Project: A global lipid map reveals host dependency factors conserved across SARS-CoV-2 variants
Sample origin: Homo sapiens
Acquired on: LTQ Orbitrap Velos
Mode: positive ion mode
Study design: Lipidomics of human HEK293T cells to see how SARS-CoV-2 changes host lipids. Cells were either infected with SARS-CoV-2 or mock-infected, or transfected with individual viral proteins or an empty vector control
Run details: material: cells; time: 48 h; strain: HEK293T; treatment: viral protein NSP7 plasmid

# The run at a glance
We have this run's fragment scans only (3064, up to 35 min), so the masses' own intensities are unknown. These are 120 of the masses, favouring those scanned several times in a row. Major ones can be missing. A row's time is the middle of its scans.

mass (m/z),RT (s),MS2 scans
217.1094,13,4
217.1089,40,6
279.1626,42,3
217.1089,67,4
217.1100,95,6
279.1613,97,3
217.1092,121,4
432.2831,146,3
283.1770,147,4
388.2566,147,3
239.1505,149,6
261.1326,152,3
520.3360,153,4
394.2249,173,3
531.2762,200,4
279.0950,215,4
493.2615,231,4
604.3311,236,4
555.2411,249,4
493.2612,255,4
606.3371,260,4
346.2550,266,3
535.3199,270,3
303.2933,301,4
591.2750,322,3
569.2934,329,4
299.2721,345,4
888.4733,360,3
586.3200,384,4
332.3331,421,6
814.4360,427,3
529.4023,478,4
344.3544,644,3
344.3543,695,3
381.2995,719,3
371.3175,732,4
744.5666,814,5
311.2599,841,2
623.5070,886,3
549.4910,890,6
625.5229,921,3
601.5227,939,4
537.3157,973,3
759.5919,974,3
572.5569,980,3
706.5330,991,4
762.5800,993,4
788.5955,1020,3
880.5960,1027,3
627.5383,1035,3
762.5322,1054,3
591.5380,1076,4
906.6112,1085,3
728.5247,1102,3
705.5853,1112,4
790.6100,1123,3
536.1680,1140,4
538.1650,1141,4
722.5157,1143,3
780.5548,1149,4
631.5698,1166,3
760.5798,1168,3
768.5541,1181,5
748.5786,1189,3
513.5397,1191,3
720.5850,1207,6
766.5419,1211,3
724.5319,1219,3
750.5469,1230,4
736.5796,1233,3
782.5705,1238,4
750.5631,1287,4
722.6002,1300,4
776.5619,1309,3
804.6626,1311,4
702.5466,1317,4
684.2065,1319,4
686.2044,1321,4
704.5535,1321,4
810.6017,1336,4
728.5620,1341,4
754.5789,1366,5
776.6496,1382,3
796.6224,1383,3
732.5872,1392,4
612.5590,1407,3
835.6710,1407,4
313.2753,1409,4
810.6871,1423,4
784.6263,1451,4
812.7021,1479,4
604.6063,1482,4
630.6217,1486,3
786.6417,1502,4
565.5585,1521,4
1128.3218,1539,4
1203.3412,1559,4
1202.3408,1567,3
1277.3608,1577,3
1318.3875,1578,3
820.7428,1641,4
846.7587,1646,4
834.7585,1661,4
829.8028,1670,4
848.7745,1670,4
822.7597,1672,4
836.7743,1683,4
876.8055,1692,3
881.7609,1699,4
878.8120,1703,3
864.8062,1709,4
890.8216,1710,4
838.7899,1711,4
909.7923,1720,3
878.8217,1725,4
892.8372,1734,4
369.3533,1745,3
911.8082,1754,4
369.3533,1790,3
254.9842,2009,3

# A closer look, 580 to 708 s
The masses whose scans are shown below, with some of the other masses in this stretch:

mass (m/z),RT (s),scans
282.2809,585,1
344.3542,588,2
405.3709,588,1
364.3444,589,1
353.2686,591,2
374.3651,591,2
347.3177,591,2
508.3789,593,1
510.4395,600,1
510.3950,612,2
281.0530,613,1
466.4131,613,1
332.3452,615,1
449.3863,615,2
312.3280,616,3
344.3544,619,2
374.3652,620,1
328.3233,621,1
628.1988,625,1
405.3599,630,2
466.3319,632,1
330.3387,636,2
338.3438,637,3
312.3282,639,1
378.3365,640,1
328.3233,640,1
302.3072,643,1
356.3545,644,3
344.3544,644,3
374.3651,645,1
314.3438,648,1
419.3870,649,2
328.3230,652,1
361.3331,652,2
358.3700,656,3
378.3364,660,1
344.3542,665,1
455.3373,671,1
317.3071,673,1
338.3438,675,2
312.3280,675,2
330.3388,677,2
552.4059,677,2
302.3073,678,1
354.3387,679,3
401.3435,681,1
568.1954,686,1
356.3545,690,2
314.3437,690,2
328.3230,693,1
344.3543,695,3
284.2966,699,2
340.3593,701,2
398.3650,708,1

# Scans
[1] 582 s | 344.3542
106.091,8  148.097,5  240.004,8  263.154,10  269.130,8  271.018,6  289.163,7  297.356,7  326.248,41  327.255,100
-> Ion formula probably C21H46NO2+. Some main peaks are unassigned, so the spectrum may be mixed.

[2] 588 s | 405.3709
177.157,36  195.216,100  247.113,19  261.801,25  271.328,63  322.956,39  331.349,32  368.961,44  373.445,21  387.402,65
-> Unassigned.

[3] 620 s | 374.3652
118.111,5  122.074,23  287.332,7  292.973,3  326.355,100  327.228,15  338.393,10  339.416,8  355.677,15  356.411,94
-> Ion formula probably C22H48NO3+. This scan alone may not settle the call. Some main peaks are unassigned, so the spectrum may be mixed.

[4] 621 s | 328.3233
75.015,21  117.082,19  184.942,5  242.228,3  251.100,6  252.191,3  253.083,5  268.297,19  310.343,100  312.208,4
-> Ion formula probably C20H42NO2+. Some main peaks are unassigned, so the spectrum may be mixed.

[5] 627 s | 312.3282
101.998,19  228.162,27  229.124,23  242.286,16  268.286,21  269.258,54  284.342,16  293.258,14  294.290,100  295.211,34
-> Ion formula probably C20H42NO+. This scan alone may not settle the call. Some main peaks are unassigned, so the spectrum may be mixed.

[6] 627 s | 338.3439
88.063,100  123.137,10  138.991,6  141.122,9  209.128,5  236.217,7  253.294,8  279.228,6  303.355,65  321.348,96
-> Ion formula probably C22H44NO+. This scan alone may not settle the call. Some main peaks are unassigned, so the spectrum may be mixed.

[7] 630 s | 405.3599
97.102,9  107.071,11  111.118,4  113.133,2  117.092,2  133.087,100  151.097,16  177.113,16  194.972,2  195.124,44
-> C23H49O5+; most likely C23H48O5 as [M+H]+. No structure assigned. Likely class: Organooxygen compounds.
Annotated peaks:
- 97.102 C7H13+
- 107.071 C4H11O3+
- 111.118 C8H15+
- 151.097 C6H15O4+
- 195.124 C8H19O5+

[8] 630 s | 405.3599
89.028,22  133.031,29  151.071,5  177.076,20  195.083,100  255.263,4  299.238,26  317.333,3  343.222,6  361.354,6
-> The ion is C23H49O5+. This scan alone may not settle the call. Some main peaks are unassigned, so the spectrum may be mixed.

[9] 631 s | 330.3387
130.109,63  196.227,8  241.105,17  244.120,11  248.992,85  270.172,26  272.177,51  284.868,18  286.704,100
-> Ion formula probably C20H44NO2+. Some main peaks are unassigned, so the spectrum may be mixed.

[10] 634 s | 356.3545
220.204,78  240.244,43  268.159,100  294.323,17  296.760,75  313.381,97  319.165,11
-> Ion formula probably C22H46NO2+. Some main peaks are unassigned, so the spectrum may be mixed.

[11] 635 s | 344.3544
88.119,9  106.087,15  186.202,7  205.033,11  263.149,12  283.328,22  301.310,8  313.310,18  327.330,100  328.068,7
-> Ion formula probably C21H46NO2+.

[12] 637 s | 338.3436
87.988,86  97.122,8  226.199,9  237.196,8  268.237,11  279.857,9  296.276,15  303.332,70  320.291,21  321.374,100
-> Ion formula probably C22H44NO+. This scan alone may not settle the call. Some main peaks are unassigned, so the spectrum may be mixed.

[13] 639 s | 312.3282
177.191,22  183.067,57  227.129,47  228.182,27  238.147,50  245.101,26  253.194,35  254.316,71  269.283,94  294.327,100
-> Ion formula probably C20H42NO+. This scan alone may not settle the call. Some main peaks are unassigned, so the spectrum may be mixed.

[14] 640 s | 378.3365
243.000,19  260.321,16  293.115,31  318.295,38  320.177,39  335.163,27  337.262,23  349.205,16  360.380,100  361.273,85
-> The ion is C22H45NNaO2+. This ion alone may not settle the call. Some main peaks are unassigned, so the spectrum may be mixed.

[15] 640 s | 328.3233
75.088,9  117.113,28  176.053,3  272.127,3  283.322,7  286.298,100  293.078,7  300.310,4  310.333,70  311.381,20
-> The ion is C20H42NO2+. This scan alone may not settle the call. Some main peaks are unassigned, so the spectrum may be mixed.

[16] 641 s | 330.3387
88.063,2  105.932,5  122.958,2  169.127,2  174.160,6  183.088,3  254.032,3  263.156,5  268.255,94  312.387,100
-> Ion formula probably C20H44NO2+. Some main peaks are unassigned, so the spectrum may be mixed.

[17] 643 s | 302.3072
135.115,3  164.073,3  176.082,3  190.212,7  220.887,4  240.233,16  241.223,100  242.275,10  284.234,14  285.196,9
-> Ion formula probably C18H40NO2+. Some main peaks are unassigned, so the spectrum may be mixed.

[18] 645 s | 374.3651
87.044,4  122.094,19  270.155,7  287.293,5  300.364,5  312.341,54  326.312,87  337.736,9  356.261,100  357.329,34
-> Ion formula probably C22H48NO3+. This scan alone may not settle the call. Some main peaks are unassigned, so the spectrum may be mixed.

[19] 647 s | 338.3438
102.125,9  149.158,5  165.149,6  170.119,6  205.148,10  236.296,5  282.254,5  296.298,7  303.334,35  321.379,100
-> Ion formula probably C22H44NO+. This scan alone may not settle the call. Some main peaks are unassigned, so the spectrum may be mixed.

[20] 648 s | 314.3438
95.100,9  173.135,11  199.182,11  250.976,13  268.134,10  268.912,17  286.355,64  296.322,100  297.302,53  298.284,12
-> Ion formula probably C20H44NO+. This scan alone may not settle the call. Some main peaks are unassigned, so the spectrum may be mixed.

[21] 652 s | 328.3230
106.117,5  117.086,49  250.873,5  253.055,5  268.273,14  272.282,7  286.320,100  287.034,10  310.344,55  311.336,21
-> Ion formula probably C20H42NO2+. Some main peaks are unassigned, so the spectrum may be mixed.

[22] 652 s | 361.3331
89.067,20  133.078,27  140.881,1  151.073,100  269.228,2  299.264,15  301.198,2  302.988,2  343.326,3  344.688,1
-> The ion is C21H45O4+. This scan alone may not settle the call. Some main peaks are unassigned, so the spectrum may be mixed.

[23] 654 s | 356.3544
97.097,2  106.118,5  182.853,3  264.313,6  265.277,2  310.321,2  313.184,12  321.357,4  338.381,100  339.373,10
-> Ion formula probably C22H46NO2+. Some main peaks are unassigned, so the spectrum may be mixed.

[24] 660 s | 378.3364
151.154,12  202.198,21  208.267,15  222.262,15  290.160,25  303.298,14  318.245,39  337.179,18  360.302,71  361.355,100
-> Ion formula probably C22H45NNaO2+. This ion alone may not settle the call. Some main peaks are unassigned, so the spectrum may be mixed.

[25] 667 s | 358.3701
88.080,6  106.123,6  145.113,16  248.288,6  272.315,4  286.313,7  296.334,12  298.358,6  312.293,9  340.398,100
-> The ion is C22H48NO2+.

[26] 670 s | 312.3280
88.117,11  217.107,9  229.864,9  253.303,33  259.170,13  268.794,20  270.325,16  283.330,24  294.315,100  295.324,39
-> Ion formula probably C20H42NO+.

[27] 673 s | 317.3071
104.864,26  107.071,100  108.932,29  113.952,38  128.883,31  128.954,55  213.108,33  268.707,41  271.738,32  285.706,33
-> Ion formula probably C19H41O3+. This scan alone may not settle the call.

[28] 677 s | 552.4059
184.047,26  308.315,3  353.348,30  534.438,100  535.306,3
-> Ion formula probably C28H59NO7P+. Some main peaks are unassigned, so the spectrum may be mixed.

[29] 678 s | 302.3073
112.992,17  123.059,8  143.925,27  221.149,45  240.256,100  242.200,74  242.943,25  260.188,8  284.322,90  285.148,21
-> The ion is C18H40NO2+. Some main peaks are unassigned, so the spectrum may be mixed.

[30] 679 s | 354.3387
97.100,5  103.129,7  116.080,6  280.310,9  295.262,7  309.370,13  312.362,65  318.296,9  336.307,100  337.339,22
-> Ion formula probably C22H44NO2+. Some main peaks are unassigned, so the spectrum may be mixed.

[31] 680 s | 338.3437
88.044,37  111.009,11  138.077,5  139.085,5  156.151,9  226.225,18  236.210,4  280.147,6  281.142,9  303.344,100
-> Ion formula probably C22H44NO+. This scan alone may not settle the call. Some main peaks are unassigned, so the spectrum may be mixed.

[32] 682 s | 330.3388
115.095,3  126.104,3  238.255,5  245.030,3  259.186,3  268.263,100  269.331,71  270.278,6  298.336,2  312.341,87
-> Ion formula probably C20H44NO2+. This scan alone may not settle the call.

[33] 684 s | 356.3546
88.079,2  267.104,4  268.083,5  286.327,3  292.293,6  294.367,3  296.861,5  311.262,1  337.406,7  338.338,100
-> Ion formula probably C22H46NO2+. Some main peaks are unassigned, so the spectrum may be mixed.

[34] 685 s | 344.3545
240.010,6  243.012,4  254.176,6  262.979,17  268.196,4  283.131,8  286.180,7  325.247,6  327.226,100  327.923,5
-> Ion formula probably C21H46NO2+. This scan alone may not settle the call. Some main peaks are unassigned, so the spectrum may be mixed.

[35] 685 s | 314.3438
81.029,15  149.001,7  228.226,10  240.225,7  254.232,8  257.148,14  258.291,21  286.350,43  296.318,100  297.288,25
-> Ion formula probably C20H44NO+. This scan alone may not settle the call. Some main peaks are unassigned, so the spectrum may be mixed.

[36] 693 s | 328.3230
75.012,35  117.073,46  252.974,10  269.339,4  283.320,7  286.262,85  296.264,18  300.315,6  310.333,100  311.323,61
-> Ion formula probably C20H42NO2+. Some main peaks are unassigned, so the spectrum may be mixed.

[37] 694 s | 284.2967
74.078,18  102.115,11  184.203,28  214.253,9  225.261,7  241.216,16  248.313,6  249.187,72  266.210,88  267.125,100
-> Ion formula probably C18H38NO+. Some main peaks are unassigned, so the spectrum may be mixed.

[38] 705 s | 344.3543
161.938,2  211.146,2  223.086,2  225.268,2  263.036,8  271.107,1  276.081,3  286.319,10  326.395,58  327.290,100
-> Ion formula probably C21H46NO2+. This scan alone may not settle the call. Some main peaks are unassigned, so the spectrum may be mixed.

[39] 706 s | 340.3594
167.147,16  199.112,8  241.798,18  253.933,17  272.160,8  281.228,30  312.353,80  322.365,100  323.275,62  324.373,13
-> Ion formula probably C22H46NO+. This scan alone may not settle the call. Some main peaks are unassigned, so the spectrum may be mixed.

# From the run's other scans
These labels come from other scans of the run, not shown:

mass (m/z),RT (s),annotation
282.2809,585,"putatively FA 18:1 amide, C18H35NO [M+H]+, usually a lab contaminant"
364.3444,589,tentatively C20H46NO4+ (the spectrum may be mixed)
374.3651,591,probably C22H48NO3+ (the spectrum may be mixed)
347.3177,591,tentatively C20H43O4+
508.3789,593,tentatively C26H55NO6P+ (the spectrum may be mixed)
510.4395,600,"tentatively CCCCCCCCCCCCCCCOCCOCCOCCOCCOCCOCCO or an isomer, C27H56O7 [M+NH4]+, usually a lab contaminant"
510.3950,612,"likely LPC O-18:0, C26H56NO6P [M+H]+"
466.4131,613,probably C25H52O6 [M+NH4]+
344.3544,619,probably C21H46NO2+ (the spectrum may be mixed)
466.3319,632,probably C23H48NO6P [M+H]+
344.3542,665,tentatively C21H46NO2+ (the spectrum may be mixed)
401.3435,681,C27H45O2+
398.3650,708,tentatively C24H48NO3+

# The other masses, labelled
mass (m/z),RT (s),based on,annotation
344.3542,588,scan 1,tentatively C21H46NO2+ (the spectrum may be mixed)
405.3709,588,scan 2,unknown
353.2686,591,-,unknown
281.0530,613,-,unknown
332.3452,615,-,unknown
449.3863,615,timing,probably [M+H]+ of the molecule that gives 466.4131 (C25H52O6)
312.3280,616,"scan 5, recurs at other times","tentatively C20H42NO+ (the spectrum may be mixed) (perhaps background, or a peak's tail)"
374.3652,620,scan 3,tentatively C22H48NO3+ (the spectrum may be mixed)
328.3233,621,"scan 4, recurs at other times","tentatively C20H42NO2+ (the spectrum may be mixed) (perhaps background, or a peak's tail)"
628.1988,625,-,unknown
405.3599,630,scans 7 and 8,probably C23H48O5 [M+H]+
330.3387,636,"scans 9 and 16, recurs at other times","tentatively C20H44NO2+ (the spectrum may be mixed) (perhaps background, or a peak's tail)"
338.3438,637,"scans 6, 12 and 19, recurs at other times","tentatively C22H44NO+ (the spectrum may be mixed) (perhaps background, or a peak's tail)"
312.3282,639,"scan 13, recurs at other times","tentatively C20H42NO+ (the spectrum may be mixed) (perhaps background, or a peak's tail)"
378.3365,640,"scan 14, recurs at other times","probably C22H45NNaO2+ (the spectrum may be mixed) (perhaps background, or a peak's tail)"
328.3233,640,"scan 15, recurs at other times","probably C20H42NO2+ (the spectrum may be mixed) (perhaps background, or a peak's tail)"
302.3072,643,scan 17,tentatively C18H40NO2+ (the spectrum may be mixed)
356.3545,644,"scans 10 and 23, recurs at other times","tentatively C22H46NO2+ (the spectrum may be mixed) (perhaps background, or a peak's tail)"
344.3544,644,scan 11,tentatively C21H46NO2+
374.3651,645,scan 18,tentatively C22H48NO3+ (the spectrum may be mixed)
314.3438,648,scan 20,tentatively C20H44NO+ (the spectrum may be mixed)
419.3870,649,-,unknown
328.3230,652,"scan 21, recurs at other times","tentatively C20H42NO2+ (the spectrum may be mixed) (perhaps background, or a peak's tail)"
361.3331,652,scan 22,probably C21H45O4+ (the spectrum may be mixed)
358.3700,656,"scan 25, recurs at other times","probably C22H48NO2+ (perhaps background, or a peak's tail)"
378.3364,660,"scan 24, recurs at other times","tentatively C22H45NNaO2+ (the spectrum may be mixed) (perhaps background, or a peak's tail)"
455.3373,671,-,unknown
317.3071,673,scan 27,tentatively C19H41O3+
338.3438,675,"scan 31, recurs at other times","tentatively C22H44NO+ (the spectrum may be mixed) (perhaps background, or a peak's tail)"
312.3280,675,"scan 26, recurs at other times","tentatively C20H42NO+ (perhaps background, or a peak's tail)"
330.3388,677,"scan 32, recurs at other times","tentatively C20H44NO2+ (perhaps background, or a peak's tail)"
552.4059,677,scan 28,tentatively C28H59NO7P+ (the spectrum may be mixed)
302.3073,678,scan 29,probably C18H40NO2+ (the spectrum may be mixed)
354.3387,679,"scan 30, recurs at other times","tentatively C22H44NO2+ (the spectrum may be mixed) (perhaps background, or a peak's tail)"
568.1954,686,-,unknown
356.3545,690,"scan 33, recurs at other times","tentatively C22H46NO2+ (the spectrum may be mixed) (perhaps background, or a peak's tail)"
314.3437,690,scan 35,tentatively C20H44NO+ (the spectrum may be mixed)
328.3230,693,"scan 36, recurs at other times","tentatively C20H42NO2+ (the spectrum may be mixed) (perhaps background, or a peak's tail)"
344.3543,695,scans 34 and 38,tentatively C21H46NO2+ (the spectrum may be mixed)
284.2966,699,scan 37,tentatively C18H38NO+ (the spectrum may be mixed)
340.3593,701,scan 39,tentatively C22H46NO+ (the spectrum may be mixed)

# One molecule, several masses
- At 613 s, 2 masses probably come from one molecule, C25H52O6: 466.4131 [M+NH4]+ and 449.3863 [M+H]+.